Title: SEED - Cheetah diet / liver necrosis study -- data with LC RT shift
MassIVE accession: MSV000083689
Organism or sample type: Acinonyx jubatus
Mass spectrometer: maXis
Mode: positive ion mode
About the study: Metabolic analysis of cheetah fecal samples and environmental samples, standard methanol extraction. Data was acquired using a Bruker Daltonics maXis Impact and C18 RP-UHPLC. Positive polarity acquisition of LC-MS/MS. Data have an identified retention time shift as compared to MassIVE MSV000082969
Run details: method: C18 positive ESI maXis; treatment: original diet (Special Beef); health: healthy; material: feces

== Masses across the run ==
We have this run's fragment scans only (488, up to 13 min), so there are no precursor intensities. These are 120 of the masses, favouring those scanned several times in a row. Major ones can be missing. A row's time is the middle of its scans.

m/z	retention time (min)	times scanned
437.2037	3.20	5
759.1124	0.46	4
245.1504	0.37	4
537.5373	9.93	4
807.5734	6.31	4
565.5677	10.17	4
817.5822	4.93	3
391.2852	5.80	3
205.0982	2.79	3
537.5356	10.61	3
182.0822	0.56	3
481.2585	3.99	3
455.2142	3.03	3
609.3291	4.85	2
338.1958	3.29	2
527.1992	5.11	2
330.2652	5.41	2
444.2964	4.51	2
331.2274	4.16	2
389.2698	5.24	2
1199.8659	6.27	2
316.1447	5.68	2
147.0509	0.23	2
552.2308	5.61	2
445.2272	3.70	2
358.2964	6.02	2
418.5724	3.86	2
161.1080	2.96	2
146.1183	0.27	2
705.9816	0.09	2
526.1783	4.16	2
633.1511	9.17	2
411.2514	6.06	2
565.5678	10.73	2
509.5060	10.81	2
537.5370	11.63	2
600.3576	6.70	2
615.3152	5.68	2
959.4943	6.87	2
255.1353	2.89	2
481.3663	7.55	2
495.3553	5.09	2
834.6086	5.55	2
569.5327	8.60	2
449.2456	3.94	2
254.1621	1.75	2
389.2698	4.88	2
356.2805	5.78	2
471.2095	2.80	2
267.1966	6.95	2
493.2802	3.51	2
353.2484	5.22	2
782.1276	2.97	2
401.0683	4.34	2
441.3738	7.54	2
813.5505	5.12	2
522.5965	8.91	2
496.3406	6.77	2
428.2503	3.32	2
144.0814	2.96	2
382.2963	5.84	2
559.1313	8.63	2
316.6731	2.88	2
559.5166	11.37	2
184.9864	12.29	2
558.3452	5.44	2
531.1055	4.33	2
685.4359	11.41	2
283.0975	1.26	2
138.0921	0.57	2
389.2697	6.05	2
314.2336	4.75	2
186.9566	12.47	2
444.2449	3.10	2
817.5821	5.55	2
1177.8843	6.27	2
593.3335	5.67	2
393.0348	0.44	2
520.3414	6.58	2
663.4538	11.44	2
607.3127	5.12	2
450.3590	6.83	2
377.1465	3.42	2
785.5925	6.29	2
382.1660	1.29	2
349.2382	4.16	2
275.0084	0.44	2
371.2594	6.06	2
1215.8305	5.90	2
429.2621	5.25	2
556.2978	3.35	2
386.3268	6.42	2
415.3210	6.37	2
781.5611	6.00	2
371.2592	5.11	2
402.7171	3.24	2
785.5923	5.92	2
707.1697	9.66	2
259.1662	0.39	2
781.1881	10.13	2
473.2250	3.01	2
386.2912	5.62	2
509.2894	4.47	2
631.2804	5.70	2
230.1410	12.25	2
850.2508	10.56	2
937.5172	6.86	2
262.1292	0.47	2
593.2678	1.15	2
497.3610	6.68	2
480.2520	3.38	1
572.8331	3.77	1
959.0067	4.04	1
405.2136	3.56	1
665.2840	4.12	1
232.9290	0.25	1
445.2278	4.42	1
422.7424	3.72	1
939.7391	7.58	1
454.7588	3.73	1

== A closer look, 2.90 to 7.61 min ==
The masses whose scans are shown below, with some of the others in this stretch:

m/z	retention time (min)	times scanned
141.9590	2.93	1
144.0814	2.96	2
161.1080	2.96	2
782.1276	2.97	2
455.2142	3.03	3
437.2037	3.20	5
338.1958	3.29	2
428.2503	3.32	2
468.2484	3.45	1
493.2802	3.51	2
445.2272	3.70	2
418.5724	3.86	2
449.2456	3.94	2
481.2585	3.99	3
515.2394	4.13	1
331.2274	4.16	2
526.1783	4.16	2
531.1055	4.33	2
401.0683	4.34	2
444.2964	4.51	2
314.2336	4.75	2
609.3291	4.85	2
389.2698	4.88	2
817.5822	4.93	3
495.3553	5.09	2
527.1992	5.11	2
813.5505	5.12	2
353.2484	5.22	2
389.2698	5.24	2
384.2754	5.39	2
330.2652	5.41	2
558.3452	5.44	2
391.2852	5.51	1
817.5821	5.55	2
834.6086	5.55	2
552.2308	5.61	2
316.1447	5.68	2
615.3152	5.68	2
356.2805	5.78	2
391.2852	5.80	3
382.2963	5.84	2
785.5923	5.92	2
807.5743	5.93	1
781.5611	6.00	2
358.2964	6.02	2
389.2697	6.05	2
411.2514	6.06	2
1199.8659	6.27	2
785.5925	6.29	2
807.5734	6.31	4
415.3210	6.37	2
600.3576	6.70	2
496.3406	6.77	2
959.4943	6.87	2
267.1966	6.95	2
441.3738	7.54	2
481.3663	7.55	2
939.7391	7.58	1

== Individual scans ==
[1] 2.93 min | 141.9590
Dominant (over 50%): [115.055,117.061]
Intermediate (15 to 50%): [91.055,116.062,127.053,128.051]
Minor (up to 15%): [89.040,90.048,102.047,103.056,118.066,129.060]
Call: No formula scored well. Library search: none.

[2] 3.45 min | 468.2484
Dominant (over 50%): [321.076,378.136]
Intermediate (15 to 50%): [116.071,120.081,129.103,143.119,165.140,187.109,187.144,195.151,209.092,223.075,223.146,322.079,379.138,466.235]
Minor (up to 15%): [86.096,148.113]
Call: By mass alone: 165.140 C10H17N2+, 148.113 C10H14N+, 116.071 C5H10NO2+, 86.096 C5H12N+. No formula scored well. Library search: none.

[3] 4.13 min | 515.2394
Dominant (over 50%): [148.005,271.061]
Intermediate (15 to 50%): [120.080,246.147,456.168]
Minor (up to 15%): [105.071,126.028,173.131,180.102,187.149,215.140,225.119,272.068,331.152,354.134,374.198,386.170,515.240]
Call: Neutral losses: C3H9N to 456.168. By mass alone: 105.071 C8H9+. Formula candidates: C27H35N2O8+ 0.09. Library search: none.

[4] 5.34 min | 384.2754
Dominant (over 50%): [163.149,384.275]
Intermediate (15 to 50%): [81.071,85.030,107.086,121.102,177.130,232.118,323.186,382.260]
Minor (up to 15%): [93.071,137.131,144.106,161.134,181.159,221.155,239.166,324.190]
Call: Tentative composition C21H38NO5+.
Peak assignments: 81.071 C6H9+ | 93.071 C7H9+ | 107.086 C8H11+ | 121.102 C9H13+ | 161.134 C12H17+ | 163.149 C12H19+ | 181.159 C12H21O+ | 221.155 C14H21O2+ | 232.118 C10H18NO5+ | 239.166 C14H23O3+ | 384.275 C21H38NO5+ (precursor)

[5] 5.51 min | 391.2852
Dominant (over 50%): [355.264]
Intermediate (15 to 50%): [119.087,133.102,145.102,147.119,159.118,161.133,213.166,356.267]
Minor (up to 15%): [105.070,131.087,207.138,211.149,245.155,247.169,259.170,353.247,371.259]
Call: The ion is C24H39O4+. Likely class: Steroids and steroid derivatives.
Peak assignments: 105.070 C8H9+ | 119.087 C9H11+ | 131.087 C10H11+ | 133.102 C10H13+ | 145.102 C11H13+ | 147.119 C11H15+ | 159.118 C12H15+ | 161.133 C12H17+ | 207.138 C13H19O2+ | 211.149 C16H19+ | 213.166 C16H21+ | 245.155 C16H21O2+ | 247.169 C16H23O2+ | 259.170 C17H23O2+ | 355.264 C24H35O2+

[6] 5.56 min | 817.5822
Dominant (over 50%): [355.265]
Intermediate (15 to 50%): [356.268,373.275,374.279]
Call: The ion is C48H81O10+. Likely class: Steroids and steroid derivatives.
Peak assignments: 355.265 C24H35O2+ | 373.275 C24H37O3+

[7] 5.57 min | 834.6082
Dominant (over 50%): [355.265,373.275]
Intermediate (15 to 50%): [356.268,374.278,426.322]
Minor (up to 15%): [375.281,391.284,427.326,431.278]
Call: The ion is C48H84NO10+.
Peak assignments: 355.265 C24H35O2+ | 373.275 C24H37O3+ | 391.284 C24H39O4+ | 426.322 C24H44NO5+

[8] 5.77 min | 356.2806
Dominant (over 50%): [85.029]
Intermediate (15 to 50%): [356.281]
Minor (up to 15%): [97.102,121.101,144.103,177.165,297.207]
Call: CAR 13:1, C20H37NO4, [M+H]+; acylcarnitine by its class-specific fragments. Double-bond position and branching are not determined.
Peak assignments: 85.029 C4H5O2+ | 97.102 C7H13+ | 121.101 C9H13+ | 144.103 C7H14NO2+ | 177.165 C13H21+ | 297.207 C17H29O4+ | 356.281 C20H38NO4+ (precursor)

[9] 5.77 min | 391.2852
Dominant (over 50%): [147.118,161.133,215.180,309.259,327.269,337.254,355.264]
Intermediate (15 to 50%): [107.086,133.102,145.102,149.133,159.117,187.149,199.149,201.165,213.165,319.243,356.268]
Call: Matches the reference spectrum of 12-Ketolithocholic acid. Formula C24H38O4, ion [M+H]+, structure CC(CCC(=O)O)C1CCC2C3CCC4CC(O)CCC4(C)C3CC(=O)C12C. Belongs to Lipids and lipid-like molecules > Steroids and steroid derivatives.
Peak assignments: 107.086 C8H11+ | 133.102 C10H13+ | 145.102 C11H13+ | 147.118 C11H15+ | 149.133 C11H17+ | 159.117 C12H15+ | 161.133 C12H17+ | 187.149 C14H19+ | 199.149 C15H19+ | 201.165 C15H21+ | 213.165 C16H21+ | 215.180 C16H23+ | 309.259 C23H33+ | 319.243 C24H31+ | 327.269 C23H35O+ | 337.254 C24H33O+ | 355.264 C24H35O2+

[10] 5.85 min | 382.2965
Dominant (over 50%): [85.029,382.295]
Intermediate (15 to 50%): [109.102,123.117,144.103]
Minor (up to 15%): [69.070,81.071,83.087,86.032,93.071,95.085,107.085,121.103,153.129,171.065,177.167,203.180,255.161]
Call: The ion is C22H40NO4+.
Peak assignments: 69.070 C5H9+ | 81.071 C6H9+ | 85.029 C4H5O2+ | 93.071 C7H9+ | 95.085 C7H11+ | 107.085 C8H11+ | 109.102 C8H13+ | 123.117 C9H15+ | 144.103 C7H14NO2+ | 153.129 C10H17O+ | 203.180 C15H23+ | 255.161 C14H23O4+ | 382.295 C22H40NO4+ (precursor)

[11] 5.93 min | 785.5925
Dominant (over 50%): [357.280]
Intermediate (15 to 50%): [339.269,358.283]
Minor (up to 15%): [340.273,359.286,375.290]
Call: The ion is C48H81O8+. Likely class: Steroids and steroid derivatives.
Peak assignments: 339.269 C24H35O+ | 357.280 C24H37O2+ | 375.290 C24H39O3+

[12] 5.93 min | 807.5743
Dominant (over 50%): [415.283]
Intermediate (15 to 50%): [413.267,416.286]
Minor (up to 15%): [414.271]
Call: The ion is C48H80NaO8+. Likely class: Steroids and steroid derivatives.
Peak assignments: 415.283 C24H40NaO4+

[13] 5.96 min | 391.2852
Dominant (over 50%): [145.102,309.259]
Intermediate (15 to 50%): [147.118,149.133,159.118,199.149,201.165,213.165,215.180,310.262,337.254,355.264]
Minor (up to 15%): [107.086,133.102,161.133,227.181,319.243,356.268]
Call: Level 2: 12-Ketolithocholic acid | C24H38O4 | [M+H]+ | CC(CCC(=O)O)C1CCC2C3CCC4CC(O)CCC4(C)C3CC(=O)C12C. (Lipids and lipid-like molecules > Steroids and steroid derivatives).
Peak assignments: 107.086 C8H11+ | 133.102 C10H13+ | 145.102 C11H13+ | 147.118 C11H15+ | 149.133 C11H17+ | 159.118 C12H15+ | 161.133 C12H17+ | 199.149 C15H19+ | 201.165 C15H21+ | 213.165 C16H21+ | 215.180 C16H23+ | 227.181 C17H23+ | 309.259 C23H33+ | 319.243 C24H31+ | 337.254 C24H33O+ | 355.264 C24H35O2+

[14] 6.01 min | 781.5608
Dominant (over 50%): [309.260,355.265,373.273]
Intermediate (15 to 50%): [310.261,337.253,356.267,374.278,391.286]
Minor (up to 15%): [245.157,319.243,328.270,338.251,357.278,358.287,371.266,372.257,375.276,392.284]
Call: The ion is C48H77O8+. Likely class: Steroids and steroid derivatives.
Peak assignments: 309.260 C23H33+ | 319.243 C24H31+ | 337.253 C24H33O+ | 355.265 C24H35O2+ | 373.273 C24H37O3+ | 391.286 C24H39O4+

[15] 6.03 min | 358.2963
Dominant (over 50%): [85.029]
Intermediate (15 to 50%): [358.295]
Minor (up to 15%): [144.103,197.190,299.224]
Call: CAR 13:0, C20H39NO4, [M+H]+; acylcarnitine by its class-specific fragments. The spectrum gives chain length, not branching or attachment site.
Peak assignments: 85.029 C4H5O2+ | 144.103 C7H14NO2+ | 197.190 C13H25O+ | 299.224 C17H31O4+ | 358.295 C20H40NO4+ (precursor)

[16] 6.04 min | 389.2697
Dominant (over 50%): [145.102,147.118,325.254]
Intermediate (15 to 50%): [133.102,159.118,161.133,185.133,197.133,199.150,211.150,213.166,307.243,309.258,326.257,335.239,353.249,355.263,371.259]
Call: The ion is C24H37O4+.
Peak assignments: 133.102 C10H13+ | 145.102 C11H13+ | 147.118 C11H15+ | 159.118 C12H15+ | 161.133 C12H17+ | 185.133 C14H17+ | 197.133 C15H17+ | 199.150 C15H19+ | 211.150 C16H19+ | 213.166 C16H21+ | 307.243 C23H31+ | 309.258 C23H33+ | 325.254 C23H33O+ | 335.239 C24H31O+ | 353.249 C24H33O2+ | 371.259 C24H35O3+

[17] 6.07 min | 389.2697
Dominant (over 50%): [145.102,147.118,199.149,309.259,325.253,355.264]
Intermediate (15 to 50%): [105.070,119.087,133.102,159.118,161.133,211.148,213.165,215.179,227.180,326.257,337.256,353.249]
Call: The ion is C24H37O4+. Likely class: Steroids and steroid derivatives.
Peak assignments: 105.070 C8H9+ | 119.087 C9H11+ | 133.102 C10H13+ | 145.102 C11H13+ | 147.118 C11H15+ | 159.118 C12H15+ | 161.133 C12H17+ | 199.149 C15H19+ | 211.148 C16H19+ | 213.165 C16H21+ | 215.179 C16H23+ | 227.180 C17H23+ | 309.259 C23H33+ | 325.253 C23H33O+ | 353.249 C24H33O2+

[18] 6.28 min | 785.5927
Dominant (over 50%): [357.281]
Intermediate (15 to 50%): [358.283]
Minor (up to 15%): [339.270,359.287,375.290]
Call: The ion is C48H81O8+. Likely class: Steroids and steroid derivatives.
Peak assignments: 339.270 C24H35O+ | 357.281 C24H37O2+ | 375.290 C24H39O3+

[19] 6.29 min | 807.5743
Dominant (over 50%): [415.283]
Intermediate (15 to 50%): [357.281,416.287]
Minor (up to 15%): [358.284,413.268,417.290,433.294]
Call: The ion is C48H80NaO8+. Likely class: Steroids and steroid derivatives.

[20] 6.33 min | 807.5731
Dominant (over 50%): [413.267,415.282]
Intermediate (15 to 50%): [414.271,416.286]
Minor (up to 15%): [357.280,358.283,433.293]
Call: The ion is C48H80NaO8+. Likely class: Steroids and steroid derivatives.
Peak assignments: 413.267 C24H38NaO4+ | 415.282 C24H40NaO4+

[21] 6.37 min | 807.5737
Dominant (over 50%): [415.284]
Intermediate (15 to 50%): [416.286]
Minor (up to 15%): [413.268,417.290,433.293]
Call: The ion is C48H80NaO8+. Likely class: Steroids and steroid derivatives.

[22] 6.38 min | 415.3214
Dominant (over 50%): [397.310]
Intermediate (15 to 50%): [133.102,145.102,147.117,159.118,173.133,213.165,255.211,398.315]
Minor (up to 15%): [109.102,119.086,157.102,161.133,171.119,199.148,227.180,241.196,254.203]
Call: The ion is C27H43O3+.
Peak assignments: 109.102 C8H13+ | 119.086 C9H11+ | 133.102 C10H13+ | 145.102 C11H13+ | 147.117 C11H15+ | 157.102 C12H13+ | 159.118 C12H15+ | 161.133 C12H17+ | 171.119 C13H15+ | 173.133 C13H17+ | 199.148 C15H19+ | 213.165 C16H21+ | 227.180 C17H23+ | 241.196 C18H25+ | 255.211 C19H27+ | 397.310 C27H41O2+

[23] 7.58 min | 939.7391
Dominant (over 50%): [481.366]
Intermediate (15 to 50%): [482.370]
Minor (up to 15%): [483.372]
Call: Tentative composition C60H100NaO6+. Another ion of the same compound would help confirm this.
Peak assignments: 481.366 C30H50NaO3+

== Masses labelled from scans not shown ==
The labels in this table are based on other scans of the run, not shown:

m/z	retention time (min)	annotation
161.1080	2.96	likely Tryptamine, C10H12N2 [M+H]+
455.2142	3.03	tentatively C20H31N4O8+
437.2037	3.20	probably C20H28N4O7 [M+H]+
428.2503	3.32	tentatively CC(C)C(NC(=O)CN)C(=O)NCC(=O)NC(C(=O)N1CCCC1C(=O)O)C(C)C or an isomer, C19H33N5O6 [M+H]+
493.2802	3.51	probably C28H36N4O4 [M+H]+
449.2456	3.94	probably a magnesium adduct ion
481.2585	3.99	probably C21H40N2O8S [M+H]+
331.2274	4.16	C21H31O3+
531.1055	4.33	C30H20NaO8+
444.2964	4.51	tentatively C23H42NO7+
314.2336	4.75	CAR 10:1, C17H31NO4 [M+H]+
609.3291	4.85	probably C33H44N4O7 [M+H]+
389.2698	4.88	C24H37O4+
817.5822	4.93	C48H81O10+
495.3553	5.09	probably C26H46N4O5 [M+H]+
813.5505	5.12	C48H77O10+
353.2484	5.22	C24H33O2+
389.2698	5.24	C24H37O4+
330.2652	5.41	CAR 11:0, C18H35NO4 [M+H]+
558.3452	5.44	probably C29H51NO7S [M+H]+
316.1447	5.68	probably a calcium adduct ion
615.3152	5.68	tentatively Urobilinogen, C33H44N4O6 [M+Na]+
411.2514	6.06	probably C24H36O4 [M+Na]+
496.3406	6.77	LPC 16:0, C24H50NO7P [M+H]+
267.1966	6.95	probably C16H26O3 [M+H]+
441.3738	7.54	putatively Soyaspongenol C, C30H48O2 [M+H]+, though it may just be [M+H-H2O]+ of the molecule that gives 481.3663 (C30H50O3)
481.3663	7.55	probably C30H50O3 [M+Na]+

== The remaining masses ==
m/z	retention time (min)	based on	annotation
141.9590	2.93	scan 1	unlabelled
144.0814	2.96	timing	probably [M+H-NH3]+ of the molecule that gives 161.1080 (likely Tryptamine)
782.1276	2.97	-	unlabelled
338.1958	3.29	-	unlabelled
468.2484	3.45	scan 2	unlabelled
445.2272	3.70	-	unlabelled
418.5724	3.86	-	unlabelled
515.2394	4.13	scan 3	unlabelled
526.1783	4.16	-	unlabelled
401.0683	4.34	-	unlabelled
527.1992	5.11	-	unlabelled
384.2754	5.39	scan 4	tentatively C21H38NO5+
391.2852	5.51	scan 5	C24H39O4+
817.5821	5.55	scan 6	C48H81O10+
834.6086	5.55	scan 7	C48H84NO10+
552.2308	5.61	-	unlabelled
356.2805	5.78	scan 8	CAR 13:1, C20H37NO4 [M+H]+
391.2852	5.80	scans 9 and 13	putatively 12-Ketolithocholic acid, C24H38O4 [M+H]+
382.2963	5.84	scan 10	C22H40NO4+
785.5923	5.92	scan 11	C48H81O8+
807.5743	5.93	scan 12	C48H80NaO8+
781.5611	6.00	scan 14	C48H77O8+
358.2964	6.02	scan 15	CAR 13:0, C20H39NO4 [M+H]+
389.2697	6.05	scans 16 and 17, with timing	probably [M+H]+ of the molecule that gives 411.2514 (C24H36O4)
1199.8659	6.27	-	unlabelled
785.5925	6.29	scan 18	C48H81O8+
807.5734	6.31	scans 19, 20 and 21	C48H80NaO8+
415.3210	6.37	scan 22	C27H43O3+
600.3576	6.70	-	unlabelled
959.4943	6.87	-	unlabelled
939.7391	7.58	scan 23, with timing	probably [2M+Na]+ of the molecule that gives 481.3663 (C30H50O3)

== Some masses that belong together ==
- At 2.96 min, 2 masses probably come from one molecule, likely Tryptamine (C10H12N2): 161.1080 [M+H]+ and 144.0814 [M+H-NH3]+.
- At 6.06 min, 2 masses probably come from one molecule, C24H36O4: 411.2514 [M+Na]+ and 389.2697 [M+H]+.
- At 7.55 min, 2 masses probably come from one molecule, C30H50O3: 481.3663 [M+Na]+ and 939.7391 [2M+Na]+.